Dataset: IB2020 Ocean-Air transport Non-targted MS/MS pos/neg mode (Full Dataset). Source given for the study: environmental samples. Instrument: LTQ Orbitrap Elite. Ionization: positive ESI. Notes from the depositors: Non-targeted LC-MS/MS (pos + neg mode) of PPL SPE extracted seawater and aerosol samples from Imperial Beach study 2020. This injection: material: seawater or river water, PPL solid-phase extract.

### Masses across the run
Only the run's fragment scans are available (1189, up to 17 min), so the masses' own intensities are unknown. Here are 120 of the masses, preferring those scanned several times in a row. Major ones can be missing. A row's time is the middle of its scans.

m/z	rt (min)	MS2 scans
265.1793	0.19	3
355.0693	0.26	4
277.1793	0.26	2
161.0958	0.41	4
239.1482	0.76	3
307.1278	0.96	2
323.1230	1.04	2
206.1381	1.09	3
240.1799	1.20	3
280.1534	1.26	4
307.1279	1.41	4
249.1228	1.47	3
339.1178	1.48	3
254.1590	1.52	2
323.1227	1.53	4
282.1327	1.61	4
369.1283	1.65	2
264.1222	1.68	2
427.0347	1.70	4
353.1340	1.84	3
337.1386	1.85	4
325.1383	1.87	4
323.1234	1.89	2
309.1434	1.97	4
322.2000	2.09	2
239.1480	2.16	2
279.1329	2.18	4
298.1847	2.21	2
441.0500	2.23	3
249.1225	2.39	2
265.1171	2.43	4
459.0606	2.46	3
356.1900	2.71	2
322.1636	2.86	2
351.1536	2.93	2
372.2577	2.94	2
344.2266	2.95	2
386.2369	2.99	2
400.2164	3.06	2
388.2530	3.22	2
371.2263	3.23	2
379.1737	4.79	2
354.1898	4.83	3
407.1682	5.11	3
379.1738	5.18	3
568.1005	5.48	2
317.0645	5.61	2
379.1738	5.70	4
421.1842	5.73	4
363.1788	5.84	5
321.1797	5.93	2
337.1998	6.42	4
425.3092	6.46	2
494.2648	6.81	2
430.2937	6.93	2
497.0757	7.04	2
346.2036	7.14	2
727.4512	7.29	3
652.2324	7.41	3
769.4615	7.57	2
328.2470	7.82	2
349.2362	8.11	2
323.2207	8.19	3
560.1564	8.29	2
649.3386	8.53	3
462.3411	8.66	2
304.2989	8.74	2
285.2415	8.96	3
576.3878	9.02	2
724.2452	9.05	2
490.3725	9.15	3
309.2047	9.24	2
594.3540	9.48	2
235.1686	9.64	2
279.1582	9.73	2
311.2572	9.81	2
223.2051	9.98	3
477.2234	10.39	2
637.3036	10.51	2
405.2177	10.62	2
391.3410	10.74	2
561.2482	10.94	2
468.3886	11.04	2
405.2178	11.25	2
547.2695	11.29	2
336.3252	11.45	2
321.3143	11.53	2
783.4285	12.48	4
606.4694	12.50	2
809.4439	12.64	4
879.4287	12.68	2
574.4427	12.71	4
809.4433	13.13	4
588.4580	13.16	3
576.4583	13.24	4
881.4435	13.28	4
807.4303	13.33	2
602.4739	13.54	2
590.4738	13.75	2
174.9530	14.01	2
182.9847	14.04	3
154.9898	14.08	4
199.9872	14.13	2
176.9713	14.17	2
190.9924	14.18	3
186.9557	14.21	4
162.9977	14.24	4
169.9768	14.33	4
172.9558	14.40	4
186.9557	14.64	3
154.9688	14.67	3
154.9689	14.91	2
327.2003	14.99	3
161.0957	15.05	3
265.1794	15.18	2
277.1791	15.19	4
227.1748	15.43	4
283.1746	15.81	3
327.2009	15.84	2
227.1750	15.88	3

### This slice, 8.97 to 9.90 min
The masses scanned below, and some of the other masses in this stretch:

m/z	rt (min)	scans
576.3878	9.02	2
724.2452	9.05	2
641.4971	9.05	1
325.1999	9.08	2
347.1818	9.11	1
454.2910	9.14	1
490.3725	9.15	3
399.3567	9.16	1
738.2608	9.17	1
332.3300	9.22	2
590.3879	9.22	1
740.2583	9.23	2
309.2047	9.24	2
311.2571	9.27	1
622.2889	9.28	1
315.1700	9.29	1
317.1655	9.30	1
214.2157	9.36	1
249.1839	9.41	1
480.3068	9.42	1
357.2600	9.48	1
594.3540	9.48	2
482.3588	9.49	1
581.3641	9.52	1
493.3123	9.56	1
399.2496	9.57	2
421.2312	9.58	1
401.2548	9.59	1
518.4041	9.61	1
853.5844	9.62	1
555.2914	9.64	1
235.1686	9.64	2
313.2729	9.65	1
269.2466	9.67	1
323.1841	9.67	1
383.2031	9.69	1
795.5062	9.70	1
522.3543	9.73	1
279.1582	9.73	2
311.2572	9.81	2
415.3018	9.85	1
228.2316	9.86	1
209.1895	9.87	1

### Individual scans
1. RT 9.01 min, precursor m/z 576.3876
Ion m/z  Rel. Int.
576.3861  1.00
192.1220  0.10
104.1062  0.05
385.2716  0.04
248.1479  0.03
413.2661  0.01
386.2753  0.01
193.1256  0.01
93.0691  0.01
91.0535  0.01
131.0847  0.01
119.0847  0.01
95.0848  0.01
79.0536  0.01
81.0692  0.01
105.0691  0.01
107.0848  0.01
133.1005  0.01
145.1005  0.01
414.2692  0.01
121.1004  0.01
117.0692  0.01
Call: Tentative composition C33H54NO7+. (p = 0.82).
Assigned peaks: 576.3861 = C33H54NO7+ precursor; 413.2661 = C26H37O4+; 385.2716 = C25H37O3+; 248.1479 = C11H22NO5+; 192.1220 = C8H18NO4+; 145.1005 = C11H13+; 133.1005 = C10H13+; 131.0847 = C10H11+; 121.1004 = C9H13+; 119.0847 = C9H11+; 117.0692 = C9H9+; 107.0848 = C8H11+; 105.0691 = C8H9+; 104.1062 = C5H14NO+; 95.0848 = C7H11+; 93.0691 = C7H9+; 91.0535 = C7H7+; 81.0692 = C6H9+; 79.0536 = C6H7+

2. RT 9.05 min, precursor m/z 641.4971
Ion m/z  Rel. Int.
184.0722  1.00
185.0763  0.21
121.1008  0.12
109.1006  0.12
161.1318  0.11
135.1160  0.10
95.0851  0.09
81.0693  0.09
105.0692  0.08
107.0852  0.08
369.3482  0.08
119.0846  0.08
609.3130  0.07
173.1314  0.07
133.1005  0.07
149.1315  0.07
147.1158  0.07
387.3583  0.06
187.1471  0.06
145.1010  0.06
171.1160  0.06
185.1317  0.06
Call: By mass alone: 173.1314 C13H17+, 171.1160 C13H15+, 161.1318 C12H17+, 149.1315 C11H17+, 147.1158 C11H15+, 135.1160 C10H15+, 133.1005 C10H13+, 121.1008 C9H13+, 119.0846 C9H11+, 109.1006 C8H13+, 107.0852 C8H11+, 105.0692 C8H9+, 95.0851 C7H11+, 81.0693 C6H9+.

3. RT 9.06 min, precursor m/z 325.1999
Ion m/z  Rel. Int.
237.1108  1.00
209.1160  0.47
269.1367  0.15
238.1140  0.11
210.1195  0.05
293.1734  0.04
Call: Ion C18H29O5+, likely [M+H]+ of C18H28O5; structure open. (p = 0.82).
Assigned peaks: 293.1734 = C17H25O4+; 269.1367 = C14H21O5+; 237.1108 = C13H17O4+; 209.1160 = C12H17O3+

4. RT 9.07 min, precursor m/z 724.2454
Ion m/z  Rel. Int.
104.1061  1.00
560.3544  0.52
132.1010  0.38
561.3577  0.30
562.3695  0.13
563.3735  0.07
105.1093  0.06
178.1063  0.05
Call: By mass alone: 132.1010 C6H14NO2+, 104.1061 C5H14NO+. Commonly read as 104.1061 (choline), though other structures fit.

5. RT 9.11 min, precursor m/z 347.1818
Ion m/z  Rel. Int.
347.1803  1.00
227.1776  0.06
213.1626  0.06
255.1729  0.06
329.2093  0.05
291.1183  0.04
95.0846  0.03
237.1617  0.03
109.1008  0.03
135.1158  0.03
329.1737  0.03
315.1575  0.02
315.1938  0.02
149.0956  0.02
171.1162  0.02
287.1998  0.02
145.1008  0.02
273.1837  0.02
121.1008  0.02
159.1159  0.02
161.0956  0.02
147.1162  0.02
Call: Elutes with scan 3, and together they fit one molecule, C18H28O5, as [M+H]+ there and [M+Na]+ here. That would make the ion C18H28NaO5+.
Assigned peaks: 347.1803 = C18H28NaO5+ precursor; 291.1183 = C14H20NaO5+; 273.1837 = C18H25O2+; 255.1729 = C18H23O+; 227.1776 = C17H23+; 213.1626 = C16H21+; 171.1162 = C13H15+; 161.0956 = C11H13O+; 159.1159 = C12H15+; 149.0956 = C10H13O+; 147.1162 = C11H15+; 145.1008 = C11H13+; 135.1158 = C10H15+; 121.1008 = C9H13+; 109.1008 = C8H13+; 95.0846 = C7H11+

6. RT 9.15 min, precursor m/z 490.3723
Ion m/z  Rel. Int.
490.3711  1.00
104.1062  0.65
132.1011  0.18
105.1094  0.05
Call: [M+H]+ of C26H51NO7; probably LDGCC 16:0, CCCCCCCCCCCCCCCC(=O)OCC(O)COC(OCC[N+](C)(C)C)C(=O)[O-] or a near isomer. (p = 0.84).
Assigned peaks: 490.3711 = C26H52NO7+ precursor; 132.1011 = C6H14NO2+; 104.1062 = C5H14NO+

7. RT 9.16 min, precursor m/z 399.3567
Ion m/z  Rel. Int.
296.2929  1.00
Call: [M+H]+ of C23H46N2O3; probably pendecamaine, CCCCCCCCCCCCCCCC(=O)NCCC[N+](C)(C)CC(=O)[O-] or a near isomer. (p = 0.79). Class: Carboxylic acids and derivatives.
Assigned peaks: 296.2929 = C19H38NO+

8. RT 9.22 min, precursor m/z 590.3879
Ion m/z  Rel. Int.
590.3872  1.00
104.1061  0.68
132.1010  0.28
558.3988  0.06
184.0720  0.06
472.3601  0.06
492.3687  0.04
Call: By mass alone: 132.1010 C6H14NO2+, 104.1061 C5H14NO+. Commonly read as 104.1061 (choline), though other structures fit.

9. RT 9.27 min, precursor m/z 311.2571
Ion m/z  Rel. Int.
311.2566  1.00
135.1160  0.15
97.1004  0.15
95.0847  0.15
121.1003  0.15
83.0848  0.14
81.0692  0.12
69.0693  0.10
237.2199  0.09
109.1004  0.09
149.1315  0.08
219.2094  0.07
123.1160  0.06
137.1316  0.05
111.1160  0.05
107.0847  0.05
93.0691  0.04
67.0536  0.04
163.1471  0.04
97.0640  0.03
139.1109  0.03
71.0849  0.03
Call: Ion C19H35O3+, likely [M+H-H2O]+ of C19H36O4; structure open. (p = 0.88). Class: Glycerolipids.
Assigned peaks: 311.2566 = C19H35O3+ precursor; 237.2199 = C16H29O+; 219.2094 = C16H27+; 163.1471 = C12H19+; 149.1315 = C11H17+; 139.1109 = C9H15O+; 137.1316 = C10H17+; 135.1160 = C10H15+; 123.1160 = C9H15+; 121.1003 = C9H13+; 111.1160 = C8H15+; 109.1004 = C8H13+; 107.0847 = C8H11+; 97.1004 = C7H13+; 97.0640 = C6H9O+; 95.0847 = C7H11+; 93.0691 = C7H9+; 83.0848 = C6H11+; 81.0692 = C6H9+; 71.0849 = C5H11+; 69.0693 = C5H9+; 67.0536 = C5H7+

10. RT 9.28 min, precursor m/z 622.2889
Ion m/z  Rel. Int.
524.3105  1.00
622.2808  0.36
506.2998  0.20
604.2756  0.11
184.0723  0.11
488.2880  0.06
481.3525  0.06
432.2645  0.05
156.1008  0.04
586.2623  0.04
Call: Neutral losses: H2O to 604.2756, H3PO4 to 524.3105.

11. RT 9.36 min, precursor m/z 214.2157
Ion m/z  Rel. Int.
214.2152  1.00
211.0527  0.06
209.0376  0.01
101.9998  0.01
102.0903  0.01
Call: Composition C13H28NO+; not identified further. This scan alone may not settle the call.

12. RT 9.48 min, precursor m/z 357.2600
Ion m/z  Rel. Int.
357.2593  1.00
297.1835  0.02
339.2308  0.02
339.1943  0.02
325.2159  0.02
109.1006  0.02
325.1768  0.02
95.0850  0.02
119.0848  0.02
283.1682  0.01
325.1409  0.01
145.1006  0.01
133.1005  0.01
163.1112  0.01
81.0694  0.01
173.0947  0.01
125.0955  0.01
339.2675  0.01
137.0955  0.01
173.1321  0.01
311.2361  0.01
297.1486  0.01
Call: Composition C18H38NaO5+; not identified further. This ion alone may not settle the call.

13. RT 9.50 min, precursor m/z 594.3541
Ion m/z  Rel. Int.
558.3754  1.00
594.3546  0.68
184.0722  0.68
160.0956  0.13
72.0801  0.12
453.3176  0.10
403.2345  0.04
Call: Neutral losses: HCl to 558.3754. By mass alone: 160.0956 C7H14NO3+, 72.0801 C4H10N+.

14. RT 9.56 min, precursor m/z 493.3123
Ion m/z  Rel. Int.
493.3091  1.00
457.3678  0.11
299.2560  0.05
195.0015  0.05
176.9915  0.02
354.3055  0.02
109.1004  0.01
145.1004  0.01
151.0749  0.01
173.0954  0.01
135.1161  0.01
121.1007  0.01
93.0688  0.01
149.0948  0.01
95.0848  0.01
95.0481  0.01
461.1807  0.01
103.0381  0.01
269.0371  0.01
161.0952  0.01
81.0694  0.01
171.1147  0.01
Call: Tentative composition C26H46NaO7+. This scan alone may not settle the call.

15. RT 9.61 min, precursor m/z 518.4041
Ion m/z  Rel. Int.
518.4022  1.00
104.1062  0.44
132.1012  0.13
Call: Tentatively LDGCC 18:0, CCCCCCCCCCCCCCCCCC(=O)OCC(O)COC(OCC[N+](C)(C)C)C(=O)[O-] or a related isomer (C28H55NO7, [M+H]+). (p = 0.61).
Assigned peaks: 518.4022 = C28H56NO7+ precursor; 132.1012 = C6H14NO2+; 104.1062 = C5H14NO+

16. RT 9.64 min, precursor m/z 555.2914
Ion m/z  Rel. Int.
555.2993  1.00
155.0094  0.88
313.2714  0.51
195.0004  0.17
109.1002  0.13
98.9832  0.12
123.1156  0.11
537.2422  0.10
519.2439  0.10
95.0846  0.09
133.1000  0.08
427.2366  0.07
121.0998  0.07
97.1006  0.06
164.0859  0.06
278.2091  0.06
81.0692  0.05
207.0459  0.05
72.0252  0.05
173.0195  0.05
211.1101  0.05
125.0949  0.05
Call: By mass alone: 133.1000 C10H13+, 125.0949 C8H13O+, 123.1156 C9H15+, 109.1002 C8H13+, 97.1006 C7H13+, 95.0846 C7H11+, 81.0692 C6H9+.

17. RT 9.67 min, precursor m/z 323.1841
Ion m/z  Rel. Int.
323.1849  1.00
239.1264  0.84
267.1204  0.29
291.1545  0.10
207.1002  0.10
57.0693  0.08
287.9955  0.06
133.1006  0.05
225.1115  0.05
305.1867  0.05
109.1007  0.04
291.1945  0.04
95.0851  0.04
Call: Tentative composition C18H27O5+. (p = 0.80).
Assigned peaks: 323.1849 = C18H27O5+ precursor; 267.1204 = C14H19O5+; 239.1264 = C13H19O4+; 225.1115 = C12H17O4+; 207.1002 = C12H15O3+; 133.1006 = C10H13+; 109.1007 = C8H13+; 95.0851 = C7H11+; 57.0693 = C4H9+

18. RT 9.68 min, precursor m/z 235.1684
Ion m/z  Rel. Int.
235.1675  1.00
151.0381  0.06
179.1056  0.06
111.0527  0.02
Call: Ion C15H23O2+, likely [M+H]+ of C15H22O2; structure open.

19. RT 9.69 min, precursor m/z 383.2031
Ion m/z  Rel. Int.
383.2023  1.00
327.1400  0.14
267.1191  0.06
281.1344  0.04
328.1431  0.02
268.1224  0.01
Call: [M+Na]+ of C18H32O7, probably Tributyl citrate, CCCCOC(=O)CC(O)(CC(=O)OCCCC)C(=O)OCCCC. (p = 0.86). Class: Carboxylic acids and derivatives.
Chance of each structure for C18H32O7 [M+Na]+: Tributyl citrate, CCCCOC(=O)CC(O)(CC(=O)OCCCC)C(=O)OCCCC 0.86; tris(2-methylpropyl) 2-hydroxypropane-1,2,3-tricarboxylate, CC(C)COC(=O)CC(O)(CC(=O)OCC(C)C)C(=O)OCC(C)C 0.06; none of these 0.08
Assigned peaks: 383.2023 = C18H32NaO7+ precursor; 327.1400 = C14H24NaO7+; 281.1344 = C13H22NaO5+; 267.1191 = C12H20NaO5+

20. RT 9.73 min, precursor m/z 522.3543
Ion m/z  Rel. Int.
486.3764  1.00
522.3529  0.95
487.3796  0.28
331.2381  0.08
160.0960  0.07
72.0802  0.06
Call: Tentative composition C27H53ClNO6+. This scan alone may not settle the call. (p = 0.83).
Assigned peaks: 522.3529 = C27H53ClNO6+ precursor; 486.3764 = C27H52NO6+; 331.2381 = C19H36ClO2+; 160.0960 = C7H14NO3+; 72.0802 = C4H10N+

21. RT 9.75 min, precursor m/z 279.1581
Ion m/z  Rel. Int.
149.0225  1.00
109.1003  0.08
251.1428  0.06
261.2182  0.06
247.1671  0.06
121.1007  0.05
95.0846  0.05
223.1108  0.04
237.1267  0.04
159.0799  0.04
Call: Ion C16H23O4+, likely [M+H]+ of C16H22O4; structure open. (p = 0.85). Class: Benzene and substituted derivatives.
Chance of each structure for C16H22O4 [M+H]+: Dibutyl phthalate, CCCCOC(=O)c1ccccc1C(=O)OCCCC 0.27; Diisobutyl phthalate, CC(C)COC(=O)c1ccccc1C(=O)OCC(C)C 0.08; MEHP, CCCCC(CC)COC(=O)c1ccccc1C(=O)O 0.06; Octyl hydrogen phthalate, CCCCCCCCOC(=O)c1ccccc1C(=O)O 0.05; none of these 0.54
Assigned peaks: 159.0799 = C11H11O+; 149.0225 = C8H5O3+; 121.1007 = C9H13+; 109.1003 = C8H13+; 95.0846 = C7H11+

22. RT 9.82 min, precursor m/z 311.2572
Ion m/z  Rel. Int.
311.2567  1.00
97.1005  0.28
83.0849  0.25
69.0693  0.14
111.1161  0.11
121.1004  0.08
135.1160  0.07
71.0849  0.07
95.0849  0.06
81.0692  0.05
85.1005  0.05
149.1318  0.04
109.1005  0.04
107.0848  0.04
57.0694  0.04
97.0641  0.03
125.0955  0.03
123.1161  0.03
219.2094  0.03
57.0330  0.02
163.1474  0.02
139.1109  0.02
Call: Ion C19H35O3+, likely [M+H-H2O]+ of C19H36O4; structure open. (p = 0.87). Class: Glycerolipids.
Assigned peaks: 311.2567 = C19H35O3+ precursor; 219.2094 = C16H27+; 163.1474 = C12H19+; 149.1318 = C11H17+; 139.1109 = C9H15O+; 135.1160 = C10H15+; 125.0955 = C8H13O+; 123.1161 = C9H15+; 121.1004 = C9H13+; 111.1161 = C8H15+; 109.1005 = C8H13+; 107.0848 = C8H11+; 97.1005 = C7H13+; 97.0641 = C6H9O+; 95.0849 = C7H11+; 85.1005 = C6H13+; 83.0849 = C6H11+; 81.0692 = C6H9+; 71.0849 = C5H11+; 69.0693 = C5H9+; 57.0694 = C4H9+; 57.0330 = C3H5O+

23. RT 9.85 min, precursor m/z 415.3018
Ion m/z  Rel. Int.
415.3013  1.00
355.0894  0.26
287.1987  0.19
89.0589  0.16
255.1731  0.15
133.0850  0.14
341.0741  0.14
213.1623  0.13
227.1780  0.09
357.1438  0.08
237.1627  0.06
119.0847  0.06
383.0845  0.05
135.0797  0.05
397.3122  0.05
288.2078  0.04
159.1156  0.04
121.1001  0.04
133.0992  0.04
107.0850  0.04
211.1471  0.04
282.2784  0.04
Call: Composition C21H44NaO6+; not identified further. This ion alone may not settle the call.

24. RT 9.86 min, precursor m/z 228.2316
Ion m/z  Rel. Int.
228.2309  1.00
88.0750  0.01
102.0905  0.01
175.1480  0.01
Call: Ion C14H30NO+, likely [M+H]+ of C14H29NO; structure open. (p = 0.86).
Chance of each structure for C14H29NO [M+H]+: Tetradecanamide, CCCCCCCCCCCCCC(N)=O 0.43; N-decylbutanamide, CCCCCCCCCCNC(=O)CCC 0.06; CC(=O)NCCCCCCCCCC(C)C (in silico) 0.04; N-methyltridecanamide, CCCCCCCCCCCCC(=O)NC 0.04; none of these 0.43
Assigned peaks: 228.2309 = C14H30NO+ precursor; 102.0905 = C5H12NO+; 88.0750 = C4H10NO+

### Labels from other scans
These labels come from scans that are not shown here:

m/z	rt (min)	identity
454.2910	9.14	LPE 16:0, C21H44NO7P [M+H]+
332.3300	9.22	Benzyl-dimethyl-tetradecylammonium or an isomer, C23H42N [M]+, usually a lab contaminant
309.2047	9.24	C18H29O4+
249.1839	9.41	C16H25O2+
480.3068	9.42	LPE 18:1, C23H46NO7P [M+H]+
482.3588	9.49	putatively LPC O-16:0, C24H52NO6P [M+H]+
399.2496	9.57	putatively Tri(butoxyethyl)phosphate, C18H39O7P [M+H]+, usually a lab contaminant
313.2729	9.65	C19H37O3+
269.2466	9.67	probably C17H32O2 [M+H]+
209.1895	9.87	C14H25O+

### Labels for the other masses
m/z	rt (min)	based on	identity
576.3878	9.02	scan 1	tentatively C33H54NO7+
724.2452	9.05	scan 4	unknown
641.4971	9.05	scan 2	unknown
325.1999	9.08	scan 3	probably C18H28O5 [M+H]+
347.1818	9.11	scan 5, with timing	probably [M+Na]+ of the molecule that gives 325.1999 (C18H28O5)
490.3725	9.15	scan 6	likely LDGCC 16:0 or an isomer, C26H51NO7 [M+H]+
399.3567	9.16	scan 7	likely pendecamaine or an isomer, C23H46N2O3 [M+H]+, usually a lab contaminant
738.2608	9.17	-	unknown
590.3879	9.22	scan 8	unknown
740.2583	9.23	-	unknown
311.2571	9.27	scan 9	probably C19H36O4 [M+H-H2O]+
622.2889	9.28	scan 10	unknown
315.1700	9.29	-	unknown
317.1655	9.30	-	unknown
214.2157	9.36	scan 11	probably C13H28NO+
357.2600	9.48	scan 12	probably C18H38NaO5+
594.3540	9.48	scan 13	unknown
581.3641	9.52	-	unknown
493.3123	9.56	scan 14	tentatively C26H46NaO7+
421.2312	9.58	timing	probably [M+Na]+ of the molecule that gives 399.2496 (putatively Tri(butoxyethyl)phosphate), usually a lab contaminant
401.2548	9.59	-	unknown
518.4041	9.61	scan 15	tentatively LDGCC 18:0 or an isomer, C28H55NO7 [M+H]+
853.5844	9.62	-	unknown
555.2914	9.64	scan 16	unknown
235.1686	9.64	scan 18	probably C15H22O2 [M+H]+
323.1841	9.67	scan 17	tentatively C18H27O5+
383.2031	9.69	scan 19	likely Tributyl citrate, C18H32O7 [M+Na]+, usually a lab contaminant
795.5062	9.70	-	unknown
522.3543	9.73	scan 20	tentatively C27H53ClNO6+
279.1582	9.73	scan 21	probably C16H22O4 [M+H]+
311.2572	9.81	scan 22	probably C19H36O4 [M+H-H2O]+
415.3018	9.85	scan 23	probably C21H44NaO6+
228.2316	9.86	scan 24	probably C14H29NO [M+H]+

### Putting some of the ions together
- At 9.08 min, 2 masses probably come from one molecule, C18H28O5: 325.1999 [M+H]+ and 347.1818 [M+Na]+.
- At 9.57 min, 2 masses probably come from one molecule, putatively Tri(butoxyethyl)phosphate (C18H39O7P), usually a lab contaminant: 399.2496 [M+H]+ and 421.2312 [M+Na]+.